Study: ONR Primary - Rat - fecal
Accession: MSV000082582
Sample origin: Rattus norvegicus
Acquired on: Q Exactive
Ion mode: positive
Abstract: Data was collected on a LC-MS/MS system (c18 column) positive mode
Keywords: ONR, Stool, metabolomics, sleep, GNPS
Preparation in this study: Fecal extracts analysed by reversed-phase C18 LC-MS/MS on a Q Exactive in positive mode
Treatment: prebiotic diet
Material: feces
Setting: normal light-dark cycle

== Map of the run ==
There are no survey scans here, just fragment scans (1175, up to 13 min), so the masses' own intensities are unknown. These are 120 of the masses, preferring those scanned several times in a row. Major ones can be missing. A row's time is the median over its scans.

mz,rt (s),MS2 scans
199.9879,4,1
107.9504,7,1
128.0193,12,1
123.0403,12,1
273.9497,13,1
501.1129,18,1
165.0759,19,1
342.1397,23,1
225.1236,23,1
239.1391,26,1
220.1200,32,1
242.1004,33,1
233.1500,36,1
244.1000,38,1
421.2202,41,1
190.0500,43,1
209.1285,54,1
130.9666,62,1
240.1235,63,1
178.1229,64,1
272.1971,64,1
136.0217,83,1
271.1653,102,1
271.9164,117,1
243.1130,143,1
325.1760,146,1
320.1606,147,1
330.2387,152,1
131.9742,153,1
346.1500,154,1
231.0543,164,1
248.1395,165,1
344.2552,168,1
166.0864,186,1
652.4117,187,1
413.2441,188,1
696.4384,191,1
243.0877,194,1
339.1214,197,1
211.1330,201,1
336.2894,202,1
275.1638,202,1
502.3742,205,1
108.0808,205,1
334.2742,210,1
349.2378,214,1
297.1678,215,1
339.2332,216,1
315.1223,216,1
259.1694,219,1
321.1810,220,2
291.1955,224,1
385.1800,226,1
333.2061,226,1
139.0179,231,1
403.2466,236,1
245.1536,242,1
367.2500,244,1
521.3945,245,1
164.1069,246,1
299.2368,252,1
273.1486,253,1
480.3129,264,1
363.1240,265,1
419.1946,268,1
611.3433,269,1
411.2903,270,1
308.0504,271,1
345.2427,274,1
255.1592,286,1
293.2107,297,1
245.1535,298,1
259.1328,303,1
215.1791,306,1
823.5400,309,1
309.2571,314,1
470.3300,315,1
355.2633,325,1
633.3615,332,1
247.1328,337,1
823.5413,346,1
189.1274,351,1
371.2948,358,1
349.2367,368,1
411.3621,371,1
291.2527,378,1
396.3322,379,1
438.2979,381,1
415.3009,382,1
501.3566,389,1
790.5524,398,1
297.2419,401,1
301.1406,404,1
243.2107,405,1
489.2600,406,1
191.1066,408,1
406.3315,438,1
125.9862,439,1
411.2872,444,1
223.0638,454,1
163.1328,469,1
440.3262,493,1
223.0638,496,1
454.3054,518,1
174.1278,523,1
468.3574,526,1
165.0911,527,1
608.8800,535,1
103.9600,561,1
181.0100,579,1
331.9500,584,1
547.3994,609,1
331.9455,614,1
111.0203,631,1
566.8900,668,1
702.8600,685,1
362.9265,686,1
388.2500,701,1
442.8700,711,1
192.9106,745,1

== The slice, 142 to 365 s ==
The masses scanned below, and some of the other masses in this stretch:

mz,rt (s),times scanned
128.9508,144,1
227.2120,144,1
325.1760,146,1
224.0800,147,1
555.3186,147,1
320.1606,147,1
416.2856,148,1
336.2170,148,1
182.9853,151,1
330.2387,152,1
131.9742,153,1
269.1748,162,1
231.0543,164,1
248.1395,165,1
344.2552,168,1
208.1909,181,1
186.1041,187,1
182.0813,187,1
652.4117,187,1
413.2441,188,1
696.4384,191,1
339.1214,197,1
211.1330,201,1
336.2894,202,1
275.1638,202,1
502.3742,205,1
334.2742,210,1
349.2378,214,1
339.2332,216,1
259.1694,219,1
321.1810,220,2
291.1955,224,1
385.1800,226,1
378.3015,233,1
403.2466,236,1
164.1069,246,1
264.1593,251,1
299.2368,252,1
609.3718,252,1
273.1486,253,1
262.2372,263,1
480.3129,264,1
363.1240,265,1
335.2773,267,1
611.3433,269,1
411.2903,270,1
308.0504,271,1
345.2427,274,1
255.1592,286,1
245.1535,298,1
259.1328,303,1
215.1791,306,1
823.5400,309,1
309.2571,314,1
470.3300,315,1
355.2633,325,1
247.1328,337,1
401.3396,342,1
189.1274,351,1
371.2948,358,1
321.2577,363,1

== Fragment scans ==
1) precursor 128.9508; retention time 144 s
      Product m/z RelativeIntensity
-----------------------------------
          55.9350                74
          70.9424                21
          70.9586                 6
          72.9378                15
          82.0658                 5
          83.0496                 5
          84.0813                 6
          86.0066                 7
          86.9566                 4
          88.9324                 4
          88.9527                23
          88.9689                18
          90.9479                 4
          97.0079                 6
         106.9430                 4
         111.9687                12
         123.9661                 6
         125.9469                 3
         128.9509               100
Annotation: Likely inorganic or metal-containing ion. Confidence 0.80.

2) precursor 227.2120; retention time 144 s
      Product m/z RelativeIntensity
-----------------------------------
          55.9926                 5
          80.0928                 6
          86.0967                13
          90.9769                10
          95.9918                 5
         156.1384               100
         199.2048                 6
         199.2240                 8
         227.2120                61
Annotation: Likely formula C13H26N2O ([M+H]+, ion C13H27N2O+). A better scan would help confirm this. Confidence 0.73.
Annotated peaks:
- 227.2120: C13H27N2O+ precursor
- 156.1384: C9H18NO+
- 86.0967: C5H12N+

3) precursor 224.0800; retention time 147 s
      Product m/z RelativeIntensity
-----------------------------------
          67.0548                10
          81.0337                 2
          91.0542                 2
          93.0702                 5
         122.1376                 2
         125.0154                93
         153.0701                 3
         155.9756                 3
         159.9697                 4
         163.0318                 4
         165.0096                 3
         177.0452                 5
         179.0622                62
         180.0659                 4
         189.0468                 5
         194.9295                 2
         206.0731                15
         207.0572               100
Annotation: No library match. Formula: undetermined. By mass alone: 93.0702 C7H9+, 67.0548 C5H7+.

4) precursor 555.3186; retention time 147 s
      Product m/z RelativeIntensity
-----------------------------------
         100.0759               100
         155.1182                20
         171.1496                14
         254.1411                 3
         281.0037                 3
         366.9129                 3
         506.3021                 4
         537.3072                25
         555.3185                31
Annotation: Ion formula probably C30H43N4O6+. A better scan would help confirm this. Confidence 0.69.
Annotated peaks:
- 555.3185: C30H43N4O6+ precursor
- 537.3072: C30H41N4O5+
- 171.1496: C9H19N2O+
- 155.1182: C8H15N2O+
- 100.0759: C5H10NO+

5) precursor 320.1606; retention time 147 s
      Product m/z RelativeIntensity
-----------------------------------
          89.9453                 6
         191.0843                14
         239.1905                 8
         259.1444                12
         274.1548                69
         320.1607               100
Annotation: Likely formula C16H21N3O4 ([M+H]+, ion C16H22N3O4+). Confidence 0.74.
Annotated peaks:
- 320.1607: C16H22N3O4+ precursor
- 274.1548: C15H20N3O2+
- 259.1444: C15H19N2O2+

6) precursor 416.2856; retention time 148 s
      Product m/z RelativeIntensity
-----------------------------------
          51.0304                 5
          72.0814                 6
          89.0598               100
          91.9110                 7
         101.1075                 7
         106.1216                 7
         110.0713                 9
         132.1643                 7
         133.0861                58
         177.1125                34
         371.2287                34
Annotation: Likely formula C18H38O9 ([M+NH4]+, ion C18H42NO9+). Confidence 0.81. Likely class: Organooxygen compounds.
Annotated peaks:
- 371.2287: C16H35O9+
- 177.1125: C8H17O4+
- 133.0861: C6H13O3+
- 89.0598: C4H9O2+
Ranked candidates for C18H38O9 [M+NH4]+:
- 3,6,9,12,15,18,21,24-octaoxahexacosan-1-ol, CCOCCOCCOCCOCCOCCOCCOCCOCCO 0.41
- not listed 0.59

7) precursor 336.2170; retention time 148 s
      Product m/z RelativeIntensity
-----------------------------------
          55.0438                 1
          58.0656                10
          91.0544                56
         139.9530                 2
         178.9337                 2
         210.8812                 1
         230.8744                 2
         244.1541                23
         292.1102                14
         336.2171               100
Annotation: Ion formula probably C19H30NO4+. Confidence 0.74.
Annotated peaks:
- 336.2171: C19H30NO4+ precursor
- 244.1541: C12H22NO4+
- 91.0544: C7H7+
- 58.0656: C3H8N+

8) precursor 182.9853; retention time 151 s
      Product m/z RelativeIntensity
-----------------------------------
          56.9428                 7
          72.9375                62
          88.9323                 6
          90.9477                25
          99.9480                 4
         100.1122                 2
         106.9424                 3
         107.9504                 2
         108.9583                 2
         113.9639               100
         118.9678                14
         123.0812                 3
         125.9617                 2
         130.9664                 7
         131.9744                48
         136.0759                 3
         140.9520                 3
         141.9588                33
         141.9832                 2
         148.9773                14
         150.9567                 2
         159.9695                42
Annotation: Likely inorganic or metal-containing ion. Confidence 0.80.

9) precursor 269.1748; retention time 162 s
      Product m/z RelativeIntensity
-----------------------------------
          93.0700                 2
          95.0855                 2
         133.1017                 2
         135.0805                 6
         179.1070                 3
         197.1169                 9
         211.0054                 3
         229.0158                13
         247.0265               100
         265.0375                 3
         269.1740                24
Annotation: Ion formula probably C15H25O4+. This ion alone may not settle the call. Much of the strong signal is not assigned to this ion.

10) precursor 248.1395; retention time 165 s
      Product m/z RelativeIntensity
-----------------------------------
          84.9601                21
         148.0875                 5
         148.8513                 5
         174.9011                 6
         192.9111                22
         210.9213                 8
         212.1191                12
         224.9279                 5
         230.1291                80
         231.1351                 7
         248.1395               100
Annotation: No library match. Formula candidates: C13H18N3O2+ 0.82. The first would be C13H17N3O2 as [M+H]+. If C13H18N3O2+: fragment formulas: 230.1291 C13H16N3O+, 212.1191 C13H14N3+, 148.0875 C8H10N3+. Neutral losses: H2O to 230.1291, 2 H2O to 212.1191.

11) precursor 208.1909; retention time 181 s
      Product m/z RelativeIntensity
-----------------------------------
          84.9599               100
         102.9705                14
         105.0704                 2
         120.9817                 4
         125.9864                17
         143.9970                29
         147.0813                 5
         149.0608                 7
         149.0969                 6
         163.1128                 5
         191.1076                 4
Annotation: Ion formula probably C10H26NO3+. The call may need more than this one scan. Much of the strong signal is not assigned to this ion.

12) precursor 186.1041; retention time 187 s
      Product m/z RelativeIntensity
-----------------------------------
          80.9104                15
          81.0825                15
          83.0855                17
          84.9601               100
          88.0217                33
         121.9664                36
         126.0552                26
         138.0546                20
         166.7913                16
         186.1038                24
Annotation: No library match. Formula: undetermined. By mass alone: 83.0855 C6H11+.

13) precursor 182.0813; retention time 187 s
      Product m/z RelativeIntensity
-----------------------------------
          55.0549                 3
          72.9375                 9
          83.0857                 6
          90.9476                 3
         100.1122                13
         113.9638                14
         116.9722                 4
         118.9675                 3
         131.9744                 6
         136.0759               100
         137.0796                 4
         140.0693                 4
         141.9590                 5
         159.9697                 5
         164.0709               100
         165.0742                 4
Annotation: Likely formula C9H11NO3 ([M+H]+, ion C9H12NO3+). Confidence 0.86.
Annotated peaks:
- 164.0709: C9H10NO2+
- 136.0759: C8H10NO+
- 83.0857: C6H11+
Ranked candidates for C9H11NO3 [M+H]+:
- Tyrosine, NC(Cc1ccc(O)cc1)C(=O)O 0.13
- not listed 0.87

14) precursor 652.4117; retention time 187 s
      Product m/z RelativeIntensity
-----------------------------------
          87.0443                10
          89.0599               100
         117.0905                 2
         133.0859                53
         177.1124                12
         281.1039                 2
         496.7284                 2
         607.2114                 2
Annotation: Likely HO-PEG14-OH, OCCOCCOCCOCCOCCOCCOCCOCCOCCOCCOCCOCCOCCOCCO (C28H58O15, [M+NH4]+). Confidence 0.86. Likely class: Organooxygen compounds.
Annotated peaks:
- 177.1124: C8H17O4+ (piece *CCOCCOCCOCCO)
- 133.0859: C6H13O3+ (piece *CCOCCOCCO)
- 89.0599: C4H9O2+ (piece *CCOCCO)
- 87.0443: C4H7O2+
Ranked candidates for C28H58O15 [M+NH4]+:
- HO-PEG14-OH, OCCOCCOCCOCCOCCOCCOCCOCCOCCOCCOCCOCCOCCOCCO 0.86
- not listed 0.14

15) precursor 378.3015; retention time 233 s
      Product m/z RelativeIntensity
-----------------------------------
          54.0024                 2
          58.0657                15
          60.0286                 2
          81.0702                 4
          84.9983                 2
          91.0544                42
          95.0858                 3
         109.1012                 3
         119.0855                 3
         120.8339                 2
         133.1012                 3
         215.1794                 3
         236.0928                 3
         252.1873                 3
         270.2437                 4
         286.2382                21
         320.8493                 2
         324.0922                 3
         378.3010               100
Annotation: Likely formula C23H40NO3 ([M]+, ion C23H40NO3+). Confidence 0.72.
Annotated peaks:
- 378.3010: C23H40NO3+ precursor
- 286.2382: C16H32NO3+
- 270.2437: C16H32NO2+
- 215.1794: C16H23+
- 133.1012: C10H13+
- 119.0855: C9H11+
- 109.1012: C8H13+
- 95.0858: C7H11+
- 91.0544: C7H7+
- 81.0702: C6H9+
- 58.0657: C3H8N+
Ranked candidates for C23H40NO3 [M]+:
- C[N+](C)(CCCCCCCCCCCCC(O)C(=O)O)Cc1ccccc1 (in silico) 0.17
- not listed 0.83

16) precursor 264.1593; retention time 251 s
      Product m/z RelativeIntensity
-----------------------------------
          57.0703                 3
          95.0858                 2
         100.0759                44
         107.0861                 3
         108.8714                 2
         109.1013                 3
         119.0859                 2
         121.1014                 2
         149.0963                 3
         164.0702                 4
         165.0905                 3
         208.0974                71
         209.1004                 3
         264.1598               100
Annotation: Ion formula probably C15H22NO3+. A better scan would help confirm this. Confidence 0.85.
Annotated peaks:
- 264.1598: C15H22NO3+ precursor
- 208.0974: C11H14NO3+
- 165.0905: C10H13O2+
- 164.0702: C9H10NO2+
- 149.0963: C10H13O+
- 107.0861: C8H11+
- 100.0759: C5H10NO+
- 57.0703: C4H9+

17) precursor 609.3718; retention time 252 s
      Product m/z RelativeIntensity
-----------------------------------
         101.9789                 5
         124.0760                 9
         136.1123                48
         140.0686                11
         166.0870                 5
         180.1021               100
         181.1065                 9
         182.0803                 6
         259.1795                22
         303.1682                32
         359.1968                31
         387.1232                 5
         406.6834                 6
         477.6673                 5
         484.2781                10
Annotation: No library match. Formula: undetermined. By mass alone: 166.0870 C9H12NO2+, 136.1123 C9H14N+, 124.0760 C7H10NO+.

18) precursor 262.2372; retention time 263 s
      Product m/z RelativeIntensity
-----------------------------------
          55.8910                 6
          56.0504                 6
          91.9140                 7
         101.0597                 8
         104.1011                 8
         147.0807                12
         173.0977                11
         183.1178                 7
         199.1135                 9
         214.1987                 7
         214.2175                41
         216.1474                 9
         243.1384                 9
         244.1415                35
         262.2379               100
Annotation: The ion is C14H32NO3+. A better scan would help confirm this.

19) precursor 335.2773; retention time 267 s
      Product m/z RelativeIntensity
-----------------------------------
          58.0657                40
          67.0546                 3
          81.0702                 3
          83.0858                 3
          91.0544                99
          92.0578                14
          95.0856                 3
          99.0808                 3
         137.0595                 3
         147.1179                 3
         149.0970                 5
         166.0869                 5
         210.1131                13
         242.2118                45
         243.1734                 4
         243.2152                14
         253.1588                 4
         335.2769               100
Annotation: Likely formula C21H36NO2 ([M]+, ion C21H36NO2+). What was isolated is the M+1 isotope of that ion. Confidence 0.79.

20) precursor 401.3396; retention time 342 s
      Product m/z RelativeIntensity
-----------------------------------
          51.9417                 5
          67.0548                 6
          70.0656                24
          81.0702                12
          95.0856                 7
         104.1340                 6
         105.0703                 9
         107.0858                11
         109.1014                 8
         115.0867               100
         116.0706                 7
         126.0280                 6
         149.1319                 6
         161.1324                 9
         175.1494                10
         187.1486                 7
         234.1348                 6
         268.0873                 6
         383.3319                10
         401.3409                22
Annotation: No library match. Formula: undetermined. By mass alone: 161.1324 C12H17+, 116.0706 C5H10NO2+, 115.0867 C5H11N2O+, 109.1014 C8H13+, 107.0858 C8H11+, 105.0703 C8H9+, 95.0856 C7H11+, 81.0702 C6H9+, 70.0656 C4H8N+, 67.0548 C5H7+.

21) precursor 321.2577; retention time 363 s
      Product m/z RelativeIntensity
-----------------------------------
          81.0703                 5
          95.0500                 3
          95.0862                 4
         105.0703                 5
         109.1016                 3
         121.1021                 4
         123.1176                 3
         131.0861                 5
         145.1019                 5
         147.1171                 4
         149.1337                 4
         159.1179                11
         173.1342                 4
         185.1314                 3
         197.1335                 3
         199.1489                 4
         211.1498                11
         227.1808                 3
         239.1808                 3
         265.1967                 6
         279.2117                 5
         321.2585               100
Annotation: Ion formula probably C24H33+. Confidence 0.87.
Annotated peaks:
- 321.2585: C24H33+ precursor
- 279.2117: C21H27+
- 265.1967: C20H25+
- 239.1808: C18H23+
- 227.1808: C17H23+
- 199.1489: C15H19+
- 197.1335: C15H17+
- 159.1179: C12H15+
- 149.1337: C11H17+
- 147.1171: C11H15+
- 145.1019: C11H13+
- 131.0861: C10H11+
- 123.1176: C9H15+
- 121.1021: C9H13+
- 109.1016: C8H13+
- 105.0703: C8H9+
- 95.0862: C7H11+
- 81.0703: C6H9+

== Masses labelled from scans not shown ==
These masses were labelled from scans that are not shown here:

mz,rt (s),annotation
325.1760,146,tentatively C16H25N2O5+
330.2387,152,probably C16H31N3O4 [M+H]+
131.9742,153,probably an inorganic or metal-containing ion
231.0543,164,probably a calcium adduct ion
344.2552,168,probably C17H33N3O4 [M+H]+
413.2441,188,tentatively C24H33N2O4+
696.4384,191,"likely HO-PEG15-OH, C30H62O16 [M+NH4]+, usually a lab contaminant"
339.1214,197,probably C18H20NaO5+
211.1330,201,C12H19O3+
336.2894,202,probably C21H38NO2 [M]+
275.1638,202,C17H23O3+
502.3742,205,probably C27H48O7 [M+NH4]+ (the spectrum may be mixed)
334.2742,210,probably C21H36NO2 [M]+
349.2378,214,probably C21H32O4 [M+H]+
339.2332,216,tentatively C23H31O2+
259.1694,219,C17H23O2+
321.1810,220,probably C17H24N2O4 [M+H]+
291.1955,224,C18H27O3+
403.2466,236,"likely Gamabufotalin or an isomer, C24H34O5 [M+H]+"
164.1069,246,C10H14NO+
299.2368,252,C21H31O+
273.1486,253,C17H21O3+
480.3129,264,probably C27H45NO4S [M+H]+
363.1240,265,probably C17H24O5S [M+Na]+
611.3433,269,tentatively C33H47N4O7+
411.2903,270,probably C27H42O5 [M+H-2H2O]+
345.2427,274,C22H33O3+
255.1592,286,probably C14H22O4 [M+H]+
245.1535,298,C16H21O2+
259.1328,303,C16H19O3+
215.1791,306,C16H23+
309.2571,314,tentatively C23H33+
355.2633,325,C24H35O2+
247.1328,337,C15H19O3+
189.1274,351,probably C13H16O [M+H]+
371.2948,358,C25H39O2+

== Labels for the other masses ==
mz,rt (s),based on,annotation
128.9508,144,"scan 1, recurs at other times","probably an inorganic or metal-containing ion (perhaps background, or a peak's tail)"
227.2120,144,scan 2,probably C13H26N2O [M+H]+
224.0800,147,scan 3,unassigned
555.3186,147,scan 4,tentatively C30H43N4O6+
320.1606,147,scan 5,probably C16H21N3O4 [M+H]+
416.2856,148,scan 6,probably C18H38O9 [M+NH4]+
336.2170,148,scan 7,tentatively C19H30NO4+
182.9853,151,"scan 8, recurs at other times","probably an inorganic or metal-containing ion (perhaps background, or a peak's tail)"
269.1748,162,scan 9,tentatively C15H25O4+ (the spectrum may be mixed)
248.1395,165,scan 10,unassigned
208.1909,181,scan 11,tentatively C10H26NO3+ (the spectrum may be mixed)
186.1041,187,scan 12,unassigned
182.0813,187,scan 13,probably C9H11NO3 [M+H]+
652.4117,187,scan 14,"likely HO-PEG14-OH, C28H58O15 [M+NH4]+, usually a lab contaminant"
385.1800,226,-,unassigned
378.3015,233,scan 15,probably C23H40NO3 [M]+
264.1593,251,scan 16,tentatively C15H22NO3+
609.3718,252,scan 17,unassigned
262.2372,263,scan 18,probably C14H32NO3+
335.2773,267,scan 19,perhaps an isotope peak of C21H36NO2+
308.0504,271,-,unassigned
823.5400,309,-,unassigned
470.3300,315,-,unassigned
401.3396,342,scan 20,unassigned
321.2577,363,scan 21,tentatively C24H33+